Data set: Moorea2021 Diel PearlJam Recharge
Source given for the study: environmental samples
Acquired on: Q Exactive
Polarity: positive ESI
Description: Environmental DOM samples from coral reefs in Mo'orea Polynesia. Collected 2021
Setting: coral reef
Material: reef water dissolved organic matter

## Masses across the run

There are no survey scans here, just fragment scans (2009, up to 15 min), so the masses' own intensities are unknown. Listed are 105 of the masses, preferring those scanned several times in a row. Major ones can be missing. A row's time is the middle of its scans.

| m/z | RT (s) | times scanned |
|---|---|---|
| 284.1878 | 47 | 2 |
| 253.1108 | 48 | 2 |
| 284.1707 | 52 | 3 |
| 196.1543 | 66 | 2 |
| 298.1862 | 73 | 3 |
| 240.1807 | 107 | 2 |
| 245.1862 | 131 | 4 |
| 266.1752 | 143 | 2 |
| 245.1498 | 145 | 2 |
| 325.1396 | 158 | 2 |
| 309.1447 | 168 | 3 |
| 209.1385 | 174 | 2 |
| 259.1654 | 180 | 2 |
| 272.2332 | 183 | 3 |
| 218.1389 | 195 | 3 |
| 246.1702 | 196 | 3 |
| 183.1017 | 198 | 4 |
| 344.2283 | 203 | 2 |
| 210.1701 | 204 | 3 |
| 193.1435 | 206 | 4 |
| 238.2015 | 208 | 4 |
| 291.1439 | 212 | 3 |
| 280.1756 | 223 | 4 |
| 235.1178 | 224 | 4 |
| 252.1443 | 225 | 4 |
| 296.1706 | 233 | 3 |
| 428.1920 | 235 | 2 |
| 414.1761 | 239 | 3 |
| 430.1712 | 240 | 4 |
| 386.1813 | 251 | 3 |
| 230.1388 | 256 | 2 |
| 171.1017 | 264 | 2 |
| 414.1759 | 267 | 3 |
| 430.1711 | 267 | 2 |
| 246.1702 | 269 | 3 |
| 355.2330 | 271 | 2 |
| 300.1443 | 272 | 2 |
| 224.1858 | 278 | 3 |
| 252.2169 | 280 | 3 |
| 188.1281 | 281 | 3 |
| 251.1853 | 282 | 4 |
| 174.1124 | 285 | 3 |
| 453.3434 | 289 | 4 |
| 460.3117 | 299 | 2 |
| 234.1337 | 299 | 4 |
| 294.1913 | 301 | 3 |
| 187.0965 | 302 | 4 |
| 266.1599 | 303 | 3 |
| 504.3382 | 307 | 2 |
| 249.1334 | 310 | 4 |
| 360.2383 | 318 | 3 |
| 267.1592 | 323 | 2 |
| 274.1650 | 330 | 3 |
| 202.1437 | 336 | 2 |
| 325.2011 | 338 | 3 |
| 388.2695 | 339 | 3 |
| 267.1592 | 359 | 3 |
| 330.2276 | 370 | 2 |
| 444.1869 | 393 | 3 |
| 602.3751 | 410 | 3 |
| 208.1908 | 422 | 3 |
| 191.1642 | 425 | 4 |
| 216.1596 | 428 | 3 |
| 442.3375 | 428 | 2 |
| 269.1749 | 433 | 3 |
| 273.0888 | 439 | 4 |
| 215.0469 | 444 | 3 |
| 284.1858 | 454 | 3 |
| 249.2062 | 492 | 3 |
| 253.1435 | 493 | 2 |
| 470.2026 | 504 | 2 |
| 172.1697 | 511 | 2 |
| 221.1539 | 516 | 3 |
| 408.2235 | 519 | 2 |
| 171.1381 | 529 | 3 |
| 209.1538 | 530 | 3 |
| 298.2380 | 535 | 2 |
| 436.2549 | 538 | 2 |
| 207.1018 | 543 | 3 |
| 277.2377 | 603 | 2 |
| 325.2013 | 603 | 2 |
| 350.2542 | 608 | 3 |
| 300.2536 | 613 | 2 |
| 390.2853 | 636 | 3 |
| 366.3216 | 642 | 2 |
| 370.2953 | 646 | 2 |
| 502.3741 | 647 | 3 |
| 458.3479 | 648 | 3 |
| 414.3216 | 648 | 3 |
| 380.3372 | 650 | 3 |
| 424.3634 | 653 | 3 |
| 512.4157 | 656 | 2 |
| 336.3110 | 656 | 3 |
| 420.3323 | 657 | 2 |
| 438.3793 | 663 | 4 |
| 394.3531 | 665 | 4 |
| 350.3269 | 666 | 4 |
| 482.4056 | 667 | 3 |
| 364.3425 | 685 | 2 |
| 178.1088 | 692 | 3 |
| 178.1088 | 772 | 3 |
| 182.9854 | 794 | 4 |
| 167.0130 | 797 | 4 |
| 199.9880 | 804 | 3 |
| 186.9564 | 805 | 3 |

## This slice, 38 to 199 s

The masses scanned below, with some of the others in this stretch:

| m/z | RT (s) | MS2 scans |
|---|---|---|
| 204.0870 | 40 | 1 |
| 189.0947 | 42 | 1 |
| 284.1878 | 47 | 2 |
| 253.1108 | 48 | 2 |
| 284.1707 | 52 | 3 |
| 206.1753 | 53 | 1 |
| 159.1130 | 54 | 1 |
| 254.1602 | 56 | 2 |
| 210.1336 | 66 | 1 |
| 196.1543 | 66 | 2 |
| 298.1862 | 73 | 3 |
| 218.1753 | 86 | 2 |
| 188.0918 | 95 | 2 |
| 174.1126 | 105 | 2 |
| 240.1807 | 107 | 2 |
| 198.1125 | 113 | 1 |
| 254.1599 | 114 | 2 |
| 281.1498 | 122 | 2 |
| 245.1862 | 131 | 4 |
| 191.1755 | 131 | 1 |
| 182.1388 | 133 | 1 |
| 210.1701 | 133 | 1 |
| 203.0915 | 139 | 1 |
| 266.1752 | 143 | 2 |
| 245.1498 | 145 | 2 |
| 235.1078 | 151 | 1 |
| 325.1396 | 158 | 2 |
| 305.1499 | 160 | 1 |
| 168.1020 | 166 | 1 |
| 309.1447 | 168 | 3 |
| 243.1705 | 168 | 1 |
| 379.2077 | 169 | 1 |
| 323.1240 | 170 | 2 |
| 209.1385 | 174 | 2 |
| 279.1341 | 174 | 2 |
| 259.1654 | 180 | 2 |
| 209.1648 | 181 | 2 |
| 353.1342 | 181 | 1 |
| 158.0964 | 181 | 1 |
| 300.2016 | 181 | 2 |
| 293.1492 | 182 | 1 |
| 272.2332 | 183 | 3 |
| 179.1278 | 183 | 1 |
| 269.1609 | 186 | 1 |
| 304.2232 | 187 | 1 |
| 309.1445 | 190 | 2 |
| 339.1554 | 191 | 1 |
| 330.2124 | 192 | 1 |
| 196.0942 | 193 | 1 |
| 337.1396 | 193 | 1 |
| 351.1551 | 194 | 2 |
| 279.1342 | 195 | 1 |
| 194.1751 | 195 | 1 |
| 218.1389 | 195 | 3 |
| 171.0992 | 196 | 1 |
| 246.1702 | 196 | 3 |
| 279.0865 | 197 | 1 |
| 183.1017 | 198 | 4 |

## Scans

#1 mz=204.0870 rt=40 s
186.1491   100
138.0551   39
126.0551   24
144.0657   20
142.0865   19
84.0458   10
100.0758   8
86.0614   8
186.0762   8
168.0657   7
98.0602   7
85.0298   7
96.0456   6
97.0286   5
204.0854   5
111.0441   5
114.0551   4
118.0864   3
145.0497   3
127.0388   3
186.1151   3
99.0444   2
The ion is C8H14NO5+. Estimated probability 1.00.
Peak formulas, by exact mass:
97.0286 C5H5O2+
98.0602 C5H8NO+
100.0758 C5H10NO+
111.0441 C6H7O2+
126.0551 C6H8NO2+
138.0551 C7H8NO2+
142.0865 C7H12NO2+
144.0657 C6H10NO3+
168.0657 C8H10NO3+
186.0762 C8H12NO4+
204.0854 C8H14NO5+ precursor

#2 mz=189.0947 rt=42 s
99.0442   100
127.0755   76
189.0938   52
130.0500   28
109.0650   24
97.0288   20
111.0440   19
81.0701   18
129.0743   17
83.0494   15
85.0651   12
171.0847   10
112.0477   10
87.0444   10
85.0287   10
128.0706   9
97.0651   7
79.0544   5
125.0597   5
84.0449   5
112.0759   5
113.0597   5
Best ion formula, uncertain: C9H17O2S+. Estimated probability 0.75.
Peak formulas, by exact mass:
79.0544 C6H7+
81.0701 C6H9+
83.0494 C5H7O+
85.0287 C4H5O2+
85.0651 C5H9O+
87.0444 C4H7O2+
97.0288 C5H5O2+
97.0651 C6H9O+
99.0442 C5H7O2+
109.0650 C7H9O+
111.0440 C6H7O2+
113.0597 C6H9O2+
125.0597 C7H9O2+
127.0755 C7H11O2+
129.0743 C7H13S+
171.0847 C9H15OS+
189.0938 C9H17O2S+ precursor

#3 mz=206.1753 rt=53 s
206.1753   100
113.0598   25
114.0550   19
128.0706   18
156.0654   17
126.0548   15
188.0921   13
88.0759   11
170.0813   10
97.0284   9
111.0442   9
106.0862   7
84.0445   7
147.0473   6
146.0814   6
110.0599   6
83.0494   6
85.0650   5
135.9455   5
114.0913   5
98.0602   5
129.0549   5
C10H24NO3+; most likely C10H23NO3 as [M+H]+. No structure assigned.

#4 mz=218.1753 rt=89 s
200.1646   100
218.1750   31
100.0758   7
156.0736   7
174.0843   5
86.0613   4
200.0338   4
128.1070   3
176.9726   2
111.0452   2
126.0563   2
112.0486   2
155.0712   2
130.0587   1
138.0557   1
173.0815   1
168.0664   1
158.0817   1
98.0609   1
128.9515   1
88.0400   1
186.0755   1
The ion is C11H24NO3+. A better scan would help confirm this. Estimated probability 0.98.
Peak formulas, by exact mass:
100.0758 C5H10NO+
200.1646 C11H22NO2+
218.1750 C11H24NO3+ precursor

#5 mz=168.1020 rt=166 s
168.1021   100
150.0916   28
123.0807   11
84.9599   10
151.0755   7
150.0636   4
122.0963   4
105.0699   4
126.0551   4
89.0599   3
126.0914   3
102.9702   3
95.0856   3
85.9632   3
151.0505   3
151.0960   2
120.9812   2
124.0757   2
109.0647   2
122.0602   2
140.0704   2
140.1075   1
C9H14NO2+; most likely C9H13NO2 as [M+H]+. No structure assigned. Estimated probability 0.74.
Peak formulas, by exact mass:
95.0856 C7H11+
105.0699 C8H9+
109.0647 C7H9O+
122.0602 C7H8NO+
122.0963 C8H12N+
123.0807 C8H11O+
124.0757 C7H10NO+
126.0551 C6H8NO2+
126.0914 C7H12NO+
140.0704 C7H10NO2+
140.1075 C8H14NO+
150.0916 C9H12NO+
151.0755 C9H11O2+
168.1021 C9H14NO2+ precursor

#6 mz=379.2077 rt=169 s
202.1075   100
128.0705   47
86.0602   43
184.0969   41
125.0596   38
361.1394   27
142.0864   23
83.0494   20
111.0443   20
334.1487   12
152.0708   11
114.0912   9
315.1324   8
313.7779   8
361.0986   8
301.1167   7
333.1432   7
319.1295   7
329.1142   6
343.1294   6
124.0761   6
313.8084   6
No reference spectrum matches. Formula candidates: C16H31N2O8+ 0.38. By mass alone: 152.0708 C8H10NO2+, 142.0864 C7H12NO2+, 125.0596 C7H9O2+, 124.0761 C7H10NO+, 111.0443 C6H7O2+, 86.0602 C4H8NO+, 83.0494 C5H7O+.

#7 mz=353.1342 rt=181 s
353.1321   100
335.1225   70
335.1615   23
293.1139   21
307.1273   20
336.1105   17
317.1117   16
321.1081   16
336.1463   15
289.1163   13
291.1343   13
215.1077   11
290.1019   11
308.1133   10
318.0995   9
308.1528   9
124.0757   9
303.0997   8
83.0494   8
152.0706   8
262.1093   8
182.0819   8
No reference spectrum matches. No formula scored well. Neutral losses: CH4O to 321.1081, CH3NO to 308.1133, C2H4O2 to 293.1139. By mass alone: 152.0706 C8H10NO2+, 124.0757 C7H10NO+, 83.0494 C5H7O+.

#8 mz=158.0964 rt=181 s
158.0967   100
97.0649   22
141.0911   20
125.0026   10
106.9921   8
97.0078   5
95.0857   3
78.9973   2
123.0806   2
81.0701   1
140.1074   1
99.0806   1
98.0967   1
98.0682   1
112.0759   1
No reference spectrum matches. No formula scored well.

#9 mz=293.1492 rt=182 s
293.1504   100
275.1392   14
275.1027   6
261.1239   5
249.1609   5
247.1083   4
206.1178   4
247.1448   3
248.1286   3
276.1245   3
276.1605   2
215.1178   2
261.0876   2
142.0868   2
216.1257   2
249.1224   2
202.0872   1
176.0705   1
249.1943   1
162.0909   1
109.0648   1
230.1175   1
Best ion formula, uncertain: C15H21N2O4+. Estimated probability 0.57.
Peak formulas, by exact mass:
109.0648 C7H9O+
142.0868 C7H12NO2+
162.0909 C10H12NO+
176.0705 C10H10NO2+
202.0872 C12H12NO2+
206.1178 C12H16NO2+
215.1178 C13H15N2O+
216.1257 C13H16N2O+•
230.1175 C14H16NO2+
247.1083 C13H15N2O3+
247.1448 C14H19N2O2+
248.1286 C14H18NO3+
249.1609 C14H21N2O2+
261.1239 C14H17N2O3+
275.1392 C15H19N2O3+
276.1245 C15H18NO4+
293.1504 C15H21N2O4+ precursor

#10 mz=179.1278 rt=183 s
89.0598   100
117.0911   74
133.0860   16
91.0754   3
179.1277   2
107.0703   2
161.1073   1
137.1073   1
[M+H]+ of C8H18O4; best candidate, uncertain: 2-[2-(2-Ethoxyethoxy)ethoxy]ethanol, CCOCCOCCOCCO. Estimated probability 0.60. Class: Organooxygen compounds.
Peak formulas, by exact mass:
89.0598 C4H9O2+
117.0911 C6H13O2+
133.0860 C6H13O3+
179.1277 C8H19O4+ precursor
Chance of each structure for C8H18O4 [M+H]+:
2-[2-(2-Ethoxyethoxy)ethoxy]ethanol, CCOCCOCCOCCO, p=0.60
2-(2-(2-ethoxyethoxy)ethoxy)ethanol, COCCOCCOCCOC, p=0.10
not listed, p=0.30

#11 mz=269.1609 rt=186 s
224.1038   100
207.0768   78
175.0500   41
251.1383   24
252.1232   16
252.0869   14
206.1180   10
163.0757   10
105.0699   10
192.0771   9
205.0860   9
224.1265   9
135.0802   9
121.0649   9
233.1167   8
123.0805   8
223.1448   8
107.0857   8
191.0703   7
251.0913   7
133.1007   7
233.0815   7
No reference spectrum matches. No formula scored well. Neutral losses: C2H7N to 224.1038. By mass alone: 133.1007 C10H13+, 123.0805 C8H11O+, 121.0649 C8H9O+, 107.0857 C8H11+, 105.0699 C8H9+.

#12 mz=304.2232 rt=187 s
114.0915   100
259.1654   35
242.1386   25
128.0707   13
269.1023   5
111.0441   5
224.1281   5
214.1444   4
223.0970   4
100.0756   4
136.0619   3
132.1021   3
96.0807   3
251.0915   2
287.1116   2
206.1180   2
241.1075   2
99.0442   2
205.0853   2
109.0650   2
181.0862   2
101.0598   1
Best ion formula, uncertain: C14H30N3O4+. Estimated probability 0.54.
Peak formulas, by exact mass:
111.0441 C6H7O2+
114.0915 C6H12NO+
128.0707 C6H10NO2+
214.1444 C11H20NO3+
259.1654 C12H23N2O4+

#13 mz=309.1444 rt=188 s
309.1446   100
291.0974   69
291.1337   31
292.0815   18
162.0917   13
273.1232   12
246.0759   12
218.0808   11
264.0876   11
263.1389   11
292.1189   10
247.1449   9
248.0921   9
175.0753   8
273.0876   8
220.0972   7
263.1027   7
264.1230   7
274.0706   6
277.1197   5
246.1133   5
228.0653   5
Best ion formula, uncertain: C15H21N2O5+. Estimated probability 0.78.
Peak formulas, by exact mass:
162.0917 C10H12NO+
175.0753 C11H11O2+
218.0808 C12H12NO3+
220.0972 C12H14NO3+
228.0653 C13H10NO3+
246.0759 C13H12NO4+
246.1133 C14H16NO3+
247.1449 C14H19N2O2+
248.0921 C13H14NO4+
263.1027 C13H15N2O4+
263.1389 C14H19N2O3+
264.0876 C13H14NO5+
264.1230 C14H18NO4+
273.1232 C15H17N2O3+
277.1197 C14H17N2O4+
291.1337 C15H19N2O4+
292.1189 C15H18NO5+
309.1446 C15H21N2O5+ precursor

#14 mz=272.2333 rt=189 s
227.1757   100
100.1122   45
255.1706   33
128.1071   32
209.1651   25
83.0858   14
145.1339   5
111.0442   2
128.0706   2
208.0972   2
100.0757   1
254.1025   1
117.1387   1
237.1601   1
Best ion formula, uncertain: C14H30N3O2+. A better scan would help confirm this. Estimated probability 0.73.
Peak formulas, by exact mass:
83.0858 C6H11+
100.1122 C6H14N+
128.1071 C7H14NO+
145.1339 C7H17N2O+
209.1651 C12H21N2O+
227.1757 C12H23N2O2+

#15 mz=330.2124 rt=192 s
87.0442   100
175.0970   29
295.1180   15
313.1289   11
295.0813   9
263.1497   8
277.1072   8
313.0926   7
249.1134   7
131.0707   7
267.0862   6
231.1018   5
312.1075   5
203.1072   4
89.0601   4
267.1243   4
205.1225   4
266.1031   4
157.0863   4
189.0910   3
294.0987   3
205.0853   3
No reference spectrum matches. No formula scored well. By mass alone: 87.0442 C4H7O2+.

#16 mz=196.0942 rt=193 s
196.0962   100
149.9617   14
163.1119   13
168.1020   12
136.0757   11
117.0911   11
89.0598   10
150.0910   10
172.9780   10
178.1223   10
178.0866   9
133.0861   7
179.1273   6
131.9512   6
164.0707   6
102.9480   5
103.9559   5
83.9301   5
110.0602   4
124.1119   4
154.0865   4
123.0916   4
The ion is C8H15NNaO3+. This ion alone may not settle the call.

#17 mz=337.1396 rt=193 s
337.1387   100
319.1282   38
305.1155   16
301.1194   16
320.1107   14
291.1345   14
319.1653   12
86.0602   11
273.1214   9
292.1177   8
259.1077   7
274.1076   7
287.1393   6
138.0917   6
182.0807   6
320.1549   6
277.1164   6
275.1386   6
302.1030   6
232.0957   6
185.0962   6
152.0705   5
Best ion formula, uncertain: C16H21N2O6+. Estimated probability 0.66.
Peak formulas, by exact mass:
86.0602 C4H8NO+
138.0917 C8H12NO+
152.0705 C8H10NO2+
182.0807 C9H12NO3+
185.0962 C13H13O+
259.1077 C14H15N2O3+
273.1214 C12H19NO6+•
274.1076 C15H16NO4+
275.1386 C15H19N2O3+
291.1345 C15H19N2O4+
292.1177 C15H18NO5+
301.1194 C16H17N2O4+
302.1030 C16H16NO5+
319.1282 C16H19N2O5+
337.1387 C16H21N2O6+ precursor

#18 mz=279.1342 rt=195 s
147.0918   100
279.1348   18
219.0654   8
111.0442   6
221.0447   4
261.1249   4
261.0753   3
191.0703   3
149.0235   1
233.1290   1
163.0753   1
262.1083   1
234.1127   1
[M+H]+ of C14H18N2O4; best candidate, uncertain: alpha-ribazole, Cc1cc2ncn(C3OC(CO)C(O)C3O)c2cc1C. Estimated probability 0.68.
Peak formulas, by exact mass:
111.0442 C6H7O2+
147.0918 C9H11N2+
219.0654 C12H11O4+
279.1348 C14H19N2O4+ precursor
Chance of each structure for C14H18N2O4 [M+H]+:
alpha-ribazole, Cc1cc2ncn(C3OC(CO)C(O)C3O)c2cc1C, p=0.68
not listed, p=0.32

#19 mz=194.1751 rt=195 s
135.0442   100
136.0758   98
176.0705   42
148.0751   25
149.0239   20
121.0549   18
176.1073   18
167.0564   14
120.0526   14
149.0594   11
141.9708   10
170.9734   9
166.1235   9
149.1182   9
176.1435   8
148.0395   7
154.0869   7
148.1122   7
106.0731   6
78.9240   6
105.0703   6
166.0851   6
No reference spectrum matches. No formula scored well.

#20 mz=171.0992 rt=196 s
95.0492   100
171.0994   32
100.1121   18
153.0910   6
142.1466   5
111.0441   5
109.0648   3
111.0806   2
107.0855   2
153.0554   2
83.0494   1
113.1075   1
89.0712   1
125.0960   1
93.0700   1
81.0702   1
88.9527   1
The ion is C7H16NaO3+. This ion alone may not settle the call.

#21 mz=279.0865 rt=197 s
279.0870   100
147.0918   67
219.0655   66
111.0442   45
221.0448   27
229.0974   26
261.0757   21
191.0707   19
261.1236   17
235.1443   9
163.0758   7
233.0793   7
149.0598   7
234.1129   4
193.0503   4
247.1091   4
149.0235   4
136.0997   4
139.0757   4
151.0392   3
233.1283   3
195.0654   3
Best ion formula, uncertain: C14H15O6+. Estimated probability 0.75.
Peak formulas, by exact mass:
111.0442 C6H7O2+
139.0757 C8H11O2+
149.0235 C8H5O3+
149.0598 C9H9O2+
151.0392 C8H7O3+
163.0758 C10H11O2+
191.0707 C11H11O3+
193.0503 C10H9O4+
195.0654 C10H11O4+
219.0655 C12H11O4+
221.0448 C11H9O5+
261.0757 C14H13O5+
279.0870 C14H15O6+ precursor

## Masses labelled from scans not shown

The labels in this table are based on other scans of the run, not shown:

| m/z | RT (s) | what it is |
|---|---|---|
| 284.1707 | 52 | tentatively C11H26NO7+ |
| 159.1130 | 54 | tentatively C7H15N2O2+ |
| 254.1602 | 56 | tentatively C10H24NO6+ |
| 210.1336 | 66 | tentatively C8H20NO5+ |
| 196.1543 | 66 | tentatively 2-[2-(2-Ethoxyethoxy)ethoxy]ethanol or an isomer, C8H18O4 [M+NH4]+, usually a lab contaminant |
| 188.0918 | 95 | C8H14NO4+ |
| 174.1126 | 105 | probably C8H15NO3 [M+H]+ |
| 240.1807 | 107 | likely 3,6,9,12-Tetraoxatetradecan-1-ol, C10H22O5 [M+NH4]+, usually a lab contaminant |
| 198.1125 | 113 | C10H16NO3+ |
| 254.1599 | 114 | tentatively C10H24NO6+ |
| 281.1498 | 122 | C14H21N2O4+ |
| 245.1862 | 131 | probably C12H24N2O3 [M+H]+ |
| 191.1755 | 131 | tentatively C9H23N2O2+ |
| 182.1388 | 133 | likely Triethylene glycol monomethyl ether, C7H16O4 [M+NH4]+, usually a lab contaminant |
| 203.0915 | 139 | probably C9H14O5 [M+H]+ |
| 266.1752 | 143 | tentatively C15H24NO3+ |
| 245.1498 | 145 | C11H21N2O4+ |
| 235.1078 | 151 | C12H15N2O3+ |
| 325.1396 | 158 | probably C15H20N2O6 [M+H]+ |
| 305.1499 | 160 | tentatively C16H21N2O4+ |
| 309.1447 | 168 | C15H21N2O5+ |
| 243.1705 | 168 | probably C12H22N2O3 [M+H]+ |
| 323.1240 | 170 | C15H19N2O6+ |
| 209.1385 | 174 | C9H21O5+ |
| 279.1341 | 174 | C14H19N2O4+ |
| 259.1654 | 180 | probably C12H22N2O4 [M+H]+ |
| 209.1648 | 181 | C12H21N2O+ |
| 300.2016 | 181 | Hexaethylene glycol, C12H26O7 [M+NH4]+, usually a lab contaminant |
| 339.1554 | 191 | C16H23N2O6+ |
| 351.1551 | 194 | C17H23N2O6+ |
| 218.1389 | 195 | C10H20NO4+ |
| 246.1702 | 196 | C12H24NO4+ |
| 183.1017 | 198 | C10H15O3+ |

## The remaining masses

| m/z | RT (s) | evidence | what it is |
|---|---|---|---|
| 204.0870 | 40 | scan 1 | C8H14NO5+ |
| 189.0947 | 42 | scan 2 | tentatively C9H17O2S+ |
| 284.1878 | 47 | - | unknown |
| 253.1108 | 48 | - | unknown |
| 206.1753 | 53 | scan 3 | probably C10H23NO3 [M+H]+ |
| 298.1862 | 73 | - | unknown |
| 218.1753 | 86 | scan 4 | probably C11H24NO3+ |
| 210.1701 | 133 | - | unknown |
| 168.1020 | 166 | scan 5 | probably C9H13NO2 [M+H]+ |
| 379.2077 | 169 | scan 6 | unknown |
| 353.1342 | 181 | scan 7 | unknown |
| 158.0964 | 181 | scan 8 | unknown |
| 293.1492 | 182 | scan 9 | tentatively C15H21N2O4+ |
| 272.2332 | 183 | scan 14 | tentatively C14H30N3O2+ |
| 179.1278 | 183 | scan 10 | tentatively 2-[2-(2-Ethoxyethoxy)ethoxy]ethanol, C8H18O4 [M+H]+, usually a lab contaminant |
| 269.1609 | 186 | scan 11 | unknown |
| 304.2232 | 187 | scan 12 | tentatively C14H30N3O4+ |
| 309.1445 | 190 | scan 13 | tentatively C15H21N2O5+ |
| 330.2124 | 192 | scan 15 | unknown |
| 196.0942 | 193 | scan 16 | probably C8H15NNaO3+ |
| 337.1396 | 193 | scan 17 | tentatively C16H21N2O6+ |
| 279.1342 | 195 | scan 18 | tentatively alpha-ribazole, C14H18N2O4 [M+H]+ |
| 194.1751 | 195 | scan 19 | unknown |
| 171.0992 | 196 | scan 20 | probably C7H16NaO3+ |
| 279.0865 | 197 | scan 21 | tentatively C14H15O6+ |